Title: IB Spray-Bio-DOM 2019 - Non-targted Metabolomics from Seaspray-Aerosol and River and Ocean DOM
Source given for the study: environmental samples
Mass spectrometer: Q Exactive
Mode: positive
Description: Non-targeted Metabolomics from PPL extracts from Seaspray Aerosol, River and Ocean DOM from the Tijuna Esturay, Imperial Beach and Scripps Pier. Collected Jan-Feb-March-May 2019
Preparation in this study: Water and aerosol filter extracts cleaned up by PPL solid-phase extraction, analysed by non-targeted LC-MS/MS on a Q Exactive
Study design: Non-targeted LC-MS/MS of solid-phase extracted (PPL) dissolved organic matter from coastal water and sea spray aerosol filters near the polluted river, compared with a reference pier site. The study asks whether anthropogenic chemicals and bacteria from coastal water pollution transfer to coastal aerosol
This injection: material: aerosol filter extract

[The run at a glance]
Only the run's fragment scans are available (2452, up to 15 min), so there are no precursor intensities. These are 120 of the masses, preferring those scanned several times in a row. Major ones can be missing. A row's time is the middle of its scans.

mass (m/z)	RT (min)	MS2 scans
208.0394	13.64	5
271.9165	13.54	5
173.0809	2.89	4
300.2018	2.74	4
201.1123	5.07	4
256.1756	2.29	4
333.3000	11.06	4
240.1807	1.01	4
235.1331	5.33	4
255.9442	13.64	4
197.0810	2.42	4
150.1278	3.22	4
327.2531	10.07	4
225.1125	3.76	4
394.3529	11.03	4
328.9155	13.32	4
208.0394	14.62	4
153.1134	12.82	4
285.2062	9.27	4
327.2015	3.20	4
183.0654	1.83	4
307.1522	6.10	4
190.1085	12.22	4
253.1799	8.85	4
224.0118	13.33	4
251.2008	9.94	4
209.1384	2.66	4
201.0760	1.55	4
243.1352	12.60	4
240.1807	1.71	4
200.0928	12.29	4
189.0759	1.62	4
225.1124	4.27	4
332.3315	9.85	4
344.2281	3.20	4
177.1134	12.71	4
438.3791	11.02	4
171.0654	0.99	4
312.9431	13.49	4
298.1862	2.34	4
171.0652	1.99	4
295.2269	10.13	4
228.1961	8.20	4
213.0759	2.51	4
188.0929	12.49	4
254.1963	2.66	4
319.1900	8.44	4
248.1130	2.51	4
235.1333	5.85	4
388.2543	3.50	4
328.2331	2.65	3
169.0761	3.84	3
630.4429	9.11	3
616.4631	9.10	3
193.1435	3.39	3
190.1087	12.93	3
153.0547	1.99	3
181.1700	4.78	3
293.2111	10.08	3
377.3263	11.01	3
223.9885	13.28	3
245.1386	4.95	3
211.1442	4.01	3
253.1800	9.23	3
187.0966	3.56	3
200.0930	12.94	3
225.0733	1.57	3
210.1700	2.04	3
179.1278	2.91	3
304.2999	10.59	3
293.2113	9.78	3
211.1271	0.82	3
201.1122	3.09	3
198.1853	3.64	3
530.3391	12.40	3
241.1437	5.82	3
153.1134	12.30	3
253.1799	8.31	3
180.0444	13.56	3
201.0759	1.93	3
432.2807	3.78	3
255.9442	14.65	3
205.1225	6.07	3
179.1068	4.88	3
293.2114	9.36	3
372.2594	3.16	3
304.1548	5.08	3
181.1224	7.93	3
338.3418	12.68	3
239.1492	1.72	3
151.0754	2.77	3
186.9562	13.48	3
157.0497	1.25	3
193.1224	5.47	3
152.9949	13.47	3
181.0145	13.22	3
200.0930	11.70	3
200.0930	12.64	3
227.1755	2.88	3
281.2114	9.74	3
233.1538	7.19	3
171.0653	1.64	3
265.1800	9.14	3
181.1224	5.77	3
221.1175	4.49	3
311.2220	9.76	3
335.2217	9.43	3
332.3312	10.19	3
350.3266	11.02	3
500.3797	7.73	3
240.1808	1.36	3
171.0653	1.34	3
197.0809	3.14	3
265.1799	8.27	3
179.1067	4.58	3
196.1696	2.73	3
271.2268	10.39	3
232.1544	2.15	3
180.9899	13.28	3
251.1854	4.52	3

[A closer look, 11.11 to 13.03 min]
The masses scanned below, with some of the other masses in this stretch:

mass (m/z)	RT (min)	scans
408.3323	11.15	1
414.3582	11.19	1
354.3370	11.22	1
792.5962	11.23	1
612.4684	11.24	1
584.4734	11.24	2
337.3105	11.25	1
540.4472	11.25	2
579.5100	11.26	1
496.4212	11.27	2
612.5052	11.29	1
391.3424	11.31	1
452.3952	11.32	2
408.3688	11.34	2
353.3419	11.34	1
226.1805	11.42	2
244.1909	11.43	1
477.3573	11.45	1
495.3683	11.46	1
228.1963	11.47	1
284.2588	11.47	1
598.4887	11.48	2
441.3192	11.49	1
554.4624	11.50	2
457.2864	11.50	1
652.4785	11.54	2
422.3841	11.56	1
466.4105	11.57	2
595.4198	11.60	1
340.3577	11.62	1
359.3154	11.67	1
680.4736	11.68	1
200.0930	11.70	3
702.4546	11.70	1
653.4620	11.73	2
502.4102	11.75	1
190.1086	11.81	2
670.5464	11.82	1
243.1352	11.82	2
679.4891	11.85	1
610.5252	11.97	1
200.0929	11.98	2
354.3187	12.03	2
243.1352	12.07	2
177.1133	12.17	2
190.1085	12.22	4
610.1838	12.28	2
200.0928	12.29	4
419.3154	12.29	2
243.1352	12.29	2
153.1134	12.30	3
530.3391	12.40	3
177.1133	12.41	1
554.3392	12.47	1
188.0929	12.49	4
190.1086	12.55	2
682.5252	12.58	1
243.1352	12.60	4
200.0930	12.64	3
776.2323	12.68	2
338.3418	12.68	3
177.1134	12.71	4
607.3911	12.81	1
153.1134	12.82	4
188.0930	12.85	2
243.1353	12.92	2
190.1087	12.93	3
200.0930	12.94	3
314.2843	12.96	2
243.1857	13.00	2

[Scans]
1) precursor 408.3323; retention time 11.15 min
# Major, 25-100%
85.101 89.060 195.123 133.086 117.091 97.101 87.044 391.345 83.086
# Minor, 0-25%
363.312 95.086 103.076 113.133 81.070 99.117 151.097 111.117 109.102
C21H46NO6+; most likely C21H42O6 as [M+NH4]+. No structure assigned. Confidence 0.93.
Annotated peaks:
  363.312: C20H43O5+ (loss of CH3NO)
  195.123: C8H19O5+
  151.097: C6H15O4+
  117.091: C6H13O2+
  113.133: C8H17+
  111.117: C8H15+
  109.102: C8H13+
  103.076: C5H11O2+
  99.117: C7H15+
  97.101: C7H13+
  95.086: C7H11+
  87.044: C4H7O2+
  85.101: C6H13+
  83.086: C6H11+
  81.070: C6H9+
Ranked candidates for C21H42O6 [M+NH4]+:
  2-[2-[2-(2-dodecoxyethoxy)ethoxy]ethoxy]ethyl formate, CCCCCCCCCCCCOCCOCCOCCOCCOC=O, p=0.26
  methyl 2-[2-[2-(2-dodecoxyethoxy)ethoxy]ethoxy]acetate, CCCCCCCCCCCCOCCOCCOCCOCC(=O)OC, p=0.05
  not listed, p=0.69

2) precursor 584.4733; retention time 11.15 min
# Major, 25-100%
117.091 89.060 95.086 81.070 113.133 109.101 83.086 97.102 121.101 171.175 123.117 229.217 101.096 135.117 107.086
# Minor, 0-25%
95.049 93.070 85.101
C30H66NO9+; most likely C30H62O9 as [M+NH4]+. No structure assigned. Confidence 0.94. Likely class: Organooxygen compounds.
Annotated peaks:
  229.217: C14H29O2+
  171.175: C11H23O+
  135.117: C10H15+
  123.117: C9H15+
  117.091: C6H13O2+
  113.133: C8H17+
  109.101: C8H13+
  107.086: C8H11+
  101.096: C6H13O+
  97.102: C7H13+
  95.086: C7H11+
  95.049: C6H7O+
  93.070: C7H9+
  89.060: C4H9O2+
  85.101: C6H13+
  83.086: C6H11+
  81.070: C6H9+

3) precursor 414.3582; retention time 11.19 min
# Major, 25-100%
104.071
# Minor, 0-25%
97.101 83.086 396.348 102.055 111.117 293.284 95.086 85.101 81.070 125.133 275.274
Ion formula C24H48NO4+; adduct and structure open. Confidence 1.00. Likely class: Carboxylic acids and derivatives.
Annotated peaks:
  396.348: C24H46NO3+ (loss of H2O)
  293.284: C20H37O+
  111.117: C8H15+
  104.071: C4H10NO2+
  102.055: C4H8NO2+
  97.101: C7H13+
  95.086: C7H11+
  83.086: C6H11+

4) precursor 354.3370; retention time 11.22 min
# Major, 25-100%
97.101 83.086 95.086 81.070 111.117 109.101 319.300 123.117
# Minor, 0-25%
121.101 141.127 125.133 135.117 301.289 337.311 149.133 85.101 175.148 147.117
Ion formula C22H44NO2+; adduct and structure open. Confidence 0.96.
Annotated peaks:
  337.311: C22H41O2+ (loss of NH3)
  319.300: C22H39O+ (loss of H2O + NH3)
  301.289: C22H37+ (loss of 2 H2O + NH3)
  175.148: C13H19+
  149.133: C11H17+
  147.117: C11H15+
  141.127: C9H17O+
  135.117: C10H15+
  125.133: C9H17+
  123.117: C9H15+
  111.117: C8H15+
  109.101: C8H13+
  97.101: C7H13+
  95.086: C7H11+
  85.101: C6H13+
  83.086: C6H11+
  81.070: C6H9+

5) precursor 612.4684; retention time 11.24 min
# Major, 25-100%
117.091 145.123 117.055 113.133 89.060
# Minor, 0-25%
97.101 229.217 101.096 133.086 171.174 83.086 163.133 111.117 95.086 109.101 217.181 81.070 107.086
C31H66NO10+; most likely C31H62O10 as [M+NH4]+. No structure assigned. Confidence 0.89.
Annotated peaks:
  229.217: C14H29O2+
  217.181: C12H25O3+
  171.174: C11H23O+
  163.133: C8H19O3+
  145.123: C8H17O2+
  117.091: C6H13O2+
  117.055: C5H9O3+
  113.133: C8H17+
  111.117: C8H15+
  109.101: C8H13+
  107.086: C8H11+
  101.096: C6H13O+
  97.101: C7H13+
  95.086: C7H11+
  89.060: C4H9O2+
  83.086: C6H11+
  81.070: C6H9+

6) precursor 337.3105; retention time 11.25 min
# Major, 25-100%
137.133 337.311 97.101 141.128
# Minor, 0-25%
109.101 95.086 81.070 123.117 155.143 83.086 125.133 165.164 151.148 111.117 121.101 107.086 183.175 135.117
Ion formula C22H41O2+; adduct and structure open. Confidence 0.95.
Annotated peaks:
  337.311: precursor
  183.175: C12H23O+
  165.164: C12H21+
  155.143: C10H19O+
  151.148: C11H19+
  141.128: C9H17O+
  137.133: C10H17+
  135.117: C10H15+
  125.133: C9H17+
  123.117: C9H15+
  111.117: C8H15+
  109.101: C8H13+
  107.086: C8H11+
  97.101: C7H13+
  95.086: C7H11+
  83.086: C6H11+
  81.070: C6H9+

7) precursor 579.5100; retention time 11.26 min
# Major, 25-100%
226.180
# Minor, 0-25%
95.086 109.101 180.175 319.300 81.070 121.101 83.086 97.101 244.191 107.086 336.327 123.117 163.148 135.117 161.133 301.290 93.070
Tentative composition C35H67N2O4+. This ion alone may not settle the call. Confidence 0.70.
Annotated peaks:
  336.327: C22H42NO+
  319.300: C22H39O+
  301.290: C22H37+
  244.191: C13H26NO3+
  226.180: C13H24NO2+
  180.175: C12H22N+
  163.148: C12H19+
  161.133: C12H17+
  135.117: C10H15+
  123.117: C9H15+
  109.101: C8H13+
  107.086: C8H11+
  97.101: C7H13+
  95.086: C7H11+
  93.070: C7H9+
  83.086: C6H11+
  81.070: C6H9+

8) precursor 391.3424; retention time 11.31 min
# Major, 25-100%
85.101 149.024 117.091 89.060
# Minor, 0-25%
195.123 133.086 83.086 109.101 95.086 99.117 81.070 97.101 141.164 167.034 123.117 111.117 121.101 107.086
C22H47O5+; most likely C22H46O5 as [M+H]+. No structure assigned. Confidence 0.94. Likely class: Organooxygen compounds.
Annotated peaks:
  195.123: C8H19O5+
  141.164: C10H21+
  123.117: C9H15+
  117.091: C6H13O2+
  111.117: C8H15+
  109.101: C8H13+
  107.086: C8H11+
  99.117: C7H15+
  97.101: C7H13+
  95.086: C7H11+
  85.101: C6H13+
  83.086: C6H11+
  81.070: C6H9+
Ranked candidates for C22H46O5 [M+H]+:
  2-[2-[2-(2-tetradecoxyethoxy)ethoxy]ethoxy]ethanol, CCCCCCCCCCCCCCOCCOCCOCCOCCO, p=0.08
  CCCCCCCCCCOCC(C)OCC(C)OCC(C)OCC(C)O, p=0.04
  not listed, p=0.88

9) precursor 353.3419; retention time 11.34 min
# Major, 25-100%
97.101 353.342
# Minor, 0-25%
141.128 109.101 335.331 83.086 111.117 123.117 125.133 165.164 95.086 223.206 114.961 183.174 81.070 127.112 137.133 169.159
Ion formula C23H45O2+; adduct and structure open. Confidence 0.99.
Annotated peaks:
  353.342: precursor
  335.331: C23H43O+ (loss of H2O)
  223.206: C15H27O+
  183.174: C12H23O+
  165.164: C12H21+
  141.128: C9H17O+
  125.133: C9H17+
  123.117: C9H15+
  111.117: C8H15+
  109.101: C8H13+
  97.101: C7H13+
  95.086: C7H11+
  83.086: C6H11+
  81.070: C6H9+

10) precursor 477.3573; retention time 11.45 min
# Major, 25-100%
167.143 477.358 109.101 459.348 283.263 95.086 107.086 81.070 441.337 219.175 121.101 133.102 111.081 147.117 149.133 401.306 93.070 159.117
Ion formula C29H49O5+; adduct and structure open. Confidence 0.98.
Annotated peaks:
  477.358: precursor
  459.348: C29H47O4+ (loss of H2O)
  441.337: C29H45O3+ (loss of 2 H2O)
  401.306: C26H41O3+ (loss of C3H8O2)
  283.263: C18H35O2+
  219.175: C15H23O+
  167.143: C11H19O+
  159.117: C12H15+
  149.133: C11H17+
  147.117: C11H15+
  111.081: C7H11O+
  109.101: C8H13+
  107.086: C8H11+
  95.086: C7H11+
  93.070: C7H9+
  81.070: C6H9+

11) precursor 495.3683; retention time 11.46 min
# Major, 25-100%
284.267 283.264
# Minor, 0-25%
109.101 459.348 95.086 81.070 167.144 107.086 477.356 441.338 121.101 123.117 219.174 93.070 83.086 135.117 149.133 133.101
Tentative composition C29H51O6+.

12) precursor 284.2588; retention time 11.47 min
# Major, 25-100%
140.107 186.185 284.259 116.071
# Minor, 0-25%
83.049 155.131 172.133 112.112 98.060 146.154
C17H34NO2+; most likely C17H33NO2 as [M+H]+. No structure assigned. Confidence 0.78.
Annotated peaks:
  284.259: precursor
  186.185: C11H24NO+ (loss of C6H10O)
  172.133: C9H18NO2+
  140.107: C8H14NO+
  116.071: C5H10NO2+
  112.112: C7H14N+
  83.049: C5H7O+
Ranked candidates for C17H33NO2 [M+H]+:
  2,2,6,6-tetramethyl-1-octoxypiperidin-4-one, CCCCCCCCON1C(C)(C)CC(=O)CC1(C)C, p=0.45
  2,2,6,6-tetramethyl-1-octan-2-yloxypiperidin-4-one, CCCCCCC(C)ON1C(C)(C)CC(=O)CC1(C)C, p=0.03
  not listed, p=0.52

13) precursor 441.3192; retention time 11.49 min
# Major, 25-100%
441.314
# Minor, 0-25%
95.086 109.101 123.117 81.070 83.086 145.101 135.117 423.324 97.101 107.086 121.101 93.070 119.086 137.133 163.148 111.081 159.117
Fragments with one fitting formula: 163.148 C12H19+, 159.117 C12H15+, 145.101 C11H13+, 137.133 C10H17+, 135.117 C10H15+, 123.117 C9H15+, 119.086 C9H11+, 111.081 C7H11O+, 109.101 C8H13+, 107.086 C8H11+, 97.101 C7H13+, 95.086 C7H11+, 93.070 C7H9+, 83.086 C6H11+, 81.070 C6H9+. No confident formula. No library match.

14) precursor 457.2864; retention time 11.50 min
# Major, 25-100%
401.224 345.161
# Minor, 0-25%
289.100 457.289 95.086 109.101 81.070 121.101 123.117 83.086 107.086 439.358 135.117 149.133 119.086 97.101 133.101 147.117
Tentative composition C28H42O3P+. Confidence 0.71.
Annotated peaks:
  457.289: precursor
  401.224: C24H34O3P+ (loss of C4H8)
  345.161: C20H26O3P+
  289.100: C16H18O3P+
  149.133: C11H17+
  135.117: C10H15+
  123.117: C9H15+
  109.101: C8H13+
  107.086: C8H11+
  95.086: C7H11+
  83.086: C6H11+
  81.070: C6H9+
Ranked candidates for C28H41O3P [M+H]+:
  CC(C)(C)c1cc(C(C)(C)C)c2op(O)oc3c(C(C)(C)C)cc(C(C)(C)C)cc3c2c1, p=0.27
  not listed, p=0.73

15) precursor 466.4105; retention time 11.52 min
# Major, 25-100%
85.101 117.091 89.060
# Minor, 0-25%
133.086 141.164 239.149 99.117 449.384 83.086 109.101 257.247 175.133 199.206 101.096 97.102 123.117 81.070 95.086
C25H56NO6+; most likely C25H52O6 as [M+NH4]+. No structure assigned. Confidence 0.96. Likely class: Organooxygen compounds.
Annotated peaks:
  449.384: C25H53O6+ (loss of NH3)
  239.149: C10H23O6+
  199.206: C13H27O+
  175.133: C9H19O3+
  141.164: C10H21+
  123.117: C9H15+
  117.091: C6H13O2+
  109.101: C8H13+
  101.096: C6H13O+
  99.117: C7H15+
  97.102: C7H13+
  95.086: C7H11+
  85.101: C6H13+
  83.086: C6H11+
  81.070: C6H9+
Ranked candidates for C25H52O6 [M+NH4]+:
  CCCCCCCCCCOCC(C)OCC(C)OCC(C)OCC(C)OCC(C)O (in silico), p=0.19
  CCCCCCCCCCOC(C)COC(C)COC(C)COC(C)COC(C)CO, p=0.04
  not listed, p=0.77

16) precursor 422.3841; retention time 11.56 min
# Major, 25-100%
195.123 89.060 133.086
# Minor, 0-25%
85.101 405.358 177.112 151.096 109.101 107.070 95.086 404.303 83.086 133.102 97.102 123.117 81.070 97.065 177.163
C23H52NO5+; most likely C23H48O5 as [M+NH4]+. No structure assigned. Confidence 0.95. Likely class: Organooxygen compounds.
Annotated peaks:
  405.358: C23H49O5+ (loss of NH3)
  195.123: C8H19O5+
  177.163: C13H21+
  151.096: C6H15O4+
  123.117: C9H15+
  109.101: C8H13+
  107.070: C4H11O3+
  97.102: C7H13+
  97.065: C6H9O+
  95.086: C7H11+
  85.101: C6H13+
  83.086: C6H11+
  81.070: C6H9+
Ranked candidates for C23H48O5 [M+NH4]+:
  2-[2-[2-(2-pentadecoxyethoxy)ethoxy]ethoxy]ethanol, CCCCCCCCCCCCCCCOCCOCCOCCOCCO, p=0.52
  not listed, p=0.48

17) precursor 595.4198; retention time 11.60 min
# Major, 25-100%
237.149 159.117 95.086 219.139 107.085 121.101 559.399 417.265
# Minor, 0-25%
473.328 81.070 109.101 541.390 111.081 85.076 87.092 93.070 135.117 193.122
Neutral losses: 2 H2O to 559.399. Fragments with one fitting formula: 159.117 C12H15+, 135.117 C10H15+, 111.081 C7H11O+, 109.101 C8H13+, 107.085 C8H11+, 95.086 C7H11+, 93.070 C7H9+, 87.092 C4H11N2+, 85.076 C4H9N2+, 81.070 C6H9+. No confident formula. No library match.

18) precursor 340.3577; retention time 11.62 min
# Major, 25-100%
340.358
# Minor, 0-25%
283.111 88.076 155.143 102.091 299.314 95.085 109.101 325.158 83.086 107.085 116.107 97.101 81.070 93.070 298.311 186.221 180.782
Tentative composition C22H46NO+. Confidence 0.81.
Annotated peaks:
  340.358: precursor
  298.311: C19H40NO+ (loss of C3H6)
  186.221: C12H28N+
  155.143: C10H19O+
  116.107: C6H14NO+
  109.101: C8H13+
  107.085: C8H11+
  102.091: C5H12NO+
  97.101: C7H13+
  95.085: C7H11+
  93.070: C7H9+
  88.076: C4H10NO+
  83.086: C6H11+
  81.070: C6H9+

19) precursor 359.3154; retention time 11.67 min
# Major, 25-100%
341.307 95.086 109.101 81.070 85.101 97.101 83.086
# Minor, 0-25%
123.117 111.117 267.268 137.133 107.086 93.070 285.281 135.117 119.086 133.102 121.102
Likely the lipid MG 18:0 (C21H42O4, [M+H]+). Confidence 0.78.
Annotated peaks:
  267.268: C18H35O+ (loss of C3H8O3)
  137.133: C10H17+
  135.117: C10H15+
  123.117: C9H15+
  119.086: C9H11+
  111.117: C8H15+
  109.101: C8H13+
  107.086: C8H11+
  97.101: C7H13+
  95.086: C7H11+
  93.070: C7H9+
  85.101: C6H13+
  83.086: C6H11+
  81.070: C6H9+

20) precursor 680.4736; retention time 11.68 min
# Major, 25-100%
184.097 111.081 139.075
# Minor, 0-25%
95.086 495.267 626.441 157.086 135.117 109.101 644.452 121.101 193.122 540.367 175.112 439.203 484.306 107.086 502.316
Tentative composition C38H66NO9+. Confidence 0.65.
Annotated peaks:
  644.452: C38H62NO7+ (loss of 2 H2O)
  626.441: C38H60NO6+ (loss of 3 H2O)
  540.367: C30H52O8+•
  193.122: C12H17O2+
  184.097: C9H14NO3+
  175.112: C12H15O+
  157.086: C8H13O3+
  139.075: C8H11O2+
  135.117: C10H15+
  111.081: C7H11O+
  109.101: C8H13+
  107.086: C8H11+
  95.086: C7H11+

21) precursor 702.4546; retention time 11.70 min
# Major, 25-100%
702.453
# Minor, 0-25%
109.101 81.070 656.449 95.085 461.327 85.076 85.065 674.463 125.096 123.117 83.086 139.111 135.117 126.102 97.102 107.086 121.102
Neutral losses: CH2O2 to 656.449. Fragments with one fitting formula: 135.117 C10H15+, 125.096 C8H13O+, 123.117 C9H15+, 109.101 C8H13+, 97.102 C7H13+, 95.085 C7H11+, 85.076 C4H9N2+, 85.065 C5H9O+, 83.086 C6H11+, 81.070 C6H9+. Formula candidates: C33H69NO12P+ 0.15. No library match.

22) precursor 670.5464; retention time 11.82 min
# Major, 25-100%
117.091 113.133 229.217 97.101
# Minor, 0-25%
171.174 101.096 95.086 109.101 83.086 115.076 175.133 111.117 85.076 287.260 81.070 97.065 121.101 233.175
C35H76NO10+; most likely C35H72O10 as [M+NH4]+. No structure assigned. Confidence 0.90. Likely class: Organooxygen compounds.
Annotated peaks:
  233.175: C12H25O4+
  229.217: C14H29O2+
  175.133: C9H19O3+
  171.174: C11H23O+
  117.091: C6H13O2+
  115.076: C6H11O2+
  113.133: C8H17+
  111.117: C8H15+
  109.101: C8H13+
  101.096: C6H13O+
  97.101: C7H13+
  97.065: C6H9O+
  95.086: C7H11+
  83.086: C6H11+
  81.070: C6H9+
Ranked candidates for C35H72O10 [M+NH4]+:
  CCCCCCCCOCC(C)OCC(C)OCC(C)OCC(C)OCC(C)OCC(C)OCC(C)OCC(C)OCC(C)O (in silico), p=0.14
  not listed, p=0.86

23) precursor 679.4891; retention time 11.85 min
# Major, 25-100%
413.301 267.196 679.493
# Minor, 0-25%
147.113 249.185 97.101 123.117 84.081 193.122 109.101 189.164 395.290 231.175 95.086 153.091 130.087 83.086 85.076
Tentative composition C38H67N2O8+. Confidence 0.60.
Annotated peaks:
  679.493: precursor
  413.301: C22H41N2O5+
  395.290: C22H39N2O4+
  267.196: C16H27O3+
  249.185: C16H25O2+
  231.175: C16H23O+
  193.122: C12H17O2+
  189.164: C14H21+
  153.091: C9H13O2+
  147.113: C6H15N2O2+
  130.087: C6H12NO2+
  123.117: C9H15+
  109.101: C8H13+
  97.101: C7H13+
  95.086: C7H11+
  85.076: C4H9N2+
  84.081: C5H10N+
  83.086: C6H11+

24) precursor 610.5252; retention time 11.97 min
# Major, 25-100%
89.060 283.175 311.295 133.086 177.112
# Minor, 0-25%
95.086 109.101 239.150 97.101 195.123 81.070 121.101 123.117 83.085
Tentative composition C33H72NO8+. Confidence 0.53.
Annotated peaks:
  311.295: C20H39O2+
  283.175: C12H27O7+
  239.150: C10H23O6+
  195.123: C8H19O5+
  109.101: C8H13+
  97.101: C7H13+
  95.086: C7H11+
  81.070: C6H9+
Ranked candidates for C33H68O8 [M+NH4]+:
  CCCCCCCCCCCCCCCCCCCOCCOCCOCCOCCOCCOCCOCCO (in silico), p=0.06
  CCCCCCCCCCCCCCCCCCOCC(C)OCCOCCOCCOCCOCCOCCO (in silico), p=0.05
  not listed, p=0.89

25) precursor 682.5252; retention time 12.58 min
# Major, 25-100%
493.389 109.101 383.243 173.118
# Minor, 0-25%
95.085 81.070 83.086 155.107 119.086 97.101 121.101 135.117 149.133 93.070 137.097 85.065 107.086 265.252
Tentative composition C39H72NO8+.
Annotated peaks:
  493.389: C30H53O5+
  383.243: C21H35O6+
  265.252: C18H33O+
  173.118: C9H17O3+
  155.107: C9H15O2+
  149.133: C11H17+
  137.097: C9H13O+
  135.117: C10H15+
  119.086: C9H11+
  109.101: C8H13+
  107.086: C8H11+
  97.101: C7H13+
  95.085: C7H11+
  93.070: C7H9+
  85.065: C5H9O+
  83.086: C6H11+
  81.070: C6H9+

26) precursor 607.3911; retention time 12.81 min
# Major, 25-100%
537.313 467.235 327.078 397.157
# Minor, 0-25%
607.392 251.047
C38H56O4P+; most likely C38H55O4P as [M+H]+. No structure assigned. Confidence 0.88. Likely class: Organic phosphoric acids and derivatives.
Annotated peaks:
  607.392: precursor
  537.313: C33H46O4P+ (loss of C5H10)
  467.235: C28H36O4P+
  397.157: C23H26O4P+
  327.078: C18H16O4P+
  251.047: C12H12O4P+
Ranked candidates for C38H55O4P [M+H]+:
  CCC(C)(C)c1ccc(OP(=O)(Oc2ccccc2)Oc2ccc(C(C)(C)CC)cc2C(C)(C)CC)c(C(C)(C)CC)c1 (in silico), p=0.10
  CCC(C)(C)c1ccc(OP(=O)(Oc2ccc(C(C)(C)CC)cc2)Oc2ccc(C(C)(C)CC)cc2C(C)(C)CC)cc1 (in silico), p=0.06
  not listed, p=0.84

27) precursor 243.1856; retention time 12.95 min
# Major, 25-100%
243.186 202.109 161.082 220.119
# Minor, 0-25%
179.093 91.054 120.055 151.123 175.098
Fragments with one fitting formula: 91.054 C7H7+. No confident formula. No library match.

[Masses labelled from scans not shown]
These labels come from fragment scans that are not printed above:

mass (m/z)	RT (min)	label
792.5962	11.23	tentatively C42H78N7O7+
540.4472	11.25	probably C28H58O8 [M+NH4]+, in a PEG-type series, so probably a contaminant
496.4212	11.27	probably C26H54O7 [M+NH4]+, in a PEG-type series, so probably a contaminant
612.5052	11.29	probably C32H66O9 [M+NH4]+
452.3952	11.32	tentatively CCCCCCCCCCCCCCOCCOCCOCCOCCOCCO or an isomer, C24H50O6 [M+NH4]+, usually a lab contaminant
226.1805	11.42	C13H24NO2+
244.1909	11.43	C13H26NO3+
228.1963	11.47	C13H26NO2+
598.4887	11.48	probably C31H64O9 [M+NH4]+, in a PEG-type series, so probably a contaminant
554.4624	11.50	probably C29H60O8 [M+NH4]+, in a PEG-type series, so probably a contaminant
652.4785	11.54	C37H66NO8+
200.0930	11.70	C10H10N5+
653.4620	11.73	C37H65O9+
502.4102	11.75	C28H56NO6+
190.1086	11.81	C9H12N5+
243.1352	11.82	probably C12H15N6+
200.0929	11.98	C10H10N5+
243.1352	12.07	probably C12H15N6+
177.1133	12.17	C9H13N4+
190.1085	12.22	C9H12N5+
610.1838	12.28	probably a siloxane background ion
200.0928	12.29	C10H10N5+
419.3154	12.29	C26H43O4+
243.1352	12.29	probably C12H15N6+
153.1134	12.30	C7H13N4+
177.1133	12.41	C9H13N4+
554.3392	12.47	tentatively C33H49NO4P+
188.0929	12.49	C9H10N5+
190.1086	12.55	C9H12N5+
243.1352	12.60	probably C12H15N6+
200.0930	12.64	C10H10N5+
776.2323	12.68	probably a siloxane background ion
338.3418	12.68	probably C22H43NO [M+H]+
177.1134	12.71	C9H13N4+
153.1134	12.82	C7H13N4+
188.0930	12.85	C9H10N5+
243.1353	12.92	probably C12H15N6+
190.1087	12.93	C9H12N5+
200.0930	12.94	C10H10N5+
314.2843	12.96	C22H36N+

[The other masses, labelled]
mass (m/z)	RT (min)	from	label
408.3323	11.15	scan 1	probably C21H42O6 [M+NH4]+
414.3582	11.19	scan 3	C24H48NO4+
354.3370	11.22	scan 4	C22H44NO2+
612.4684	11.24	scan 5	probably C31H62O10 [M+NH4]+
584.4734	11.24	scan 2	probably C30H62O9 [M+NH4]+, in a PEG-type series, so probably a contaminant
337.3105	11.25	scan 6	C22H41O2+
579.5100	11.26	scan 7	tentatively C35H67N2O4+
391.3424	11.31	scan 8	probably C22H46O5 [M+H]+
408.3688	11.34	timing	probably [M+NH4]+ of the molecule that gives 391.3424 (C22H46O5)
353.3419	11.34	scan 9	C23H45O2+
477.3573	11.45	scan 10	C29H49O5+
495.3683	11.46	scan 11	tentatively C29H51O6+
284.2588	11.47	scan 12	probably C17H33NO2 [M+H]+
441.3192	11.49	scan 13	unknown
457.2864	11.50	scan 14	tentatively C28H42O3P+
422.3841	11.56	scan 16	probably C23H48O5 [M+NH4]+, in a PEG-type series, so probably a contaminant
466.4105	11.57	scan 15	probably C25H52O6 [M+NH4]+, in a PEG-type series, so probably a contaminant
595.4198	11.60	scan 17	unknown
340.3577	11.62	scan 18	tentatively C22H46NO+
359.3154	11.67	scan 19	likely MG 18:0, C21H42O4 [M+H]+
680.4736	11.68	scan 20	tentatively C38H66NO9+
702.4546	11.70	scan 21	unknown
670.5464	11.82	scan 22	probably C35H72O10 [M+NH4]+
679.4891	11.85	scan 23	tentatively C38H67N2O8+
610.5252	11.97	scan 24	tentatively C33H72NO8+
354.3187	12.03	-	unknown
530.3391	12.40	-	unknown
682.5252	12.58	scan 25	tentatively C39H72NO8+
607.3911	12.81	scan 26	probably C38H55O4P [M+H]+
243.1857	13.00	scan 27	unknown

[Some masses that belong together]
- At 11.31 min, 2 masses probably come from one molecule, C22H46O5: 391.3424 [M+H]+ and 408.3688 [M+NH4]+.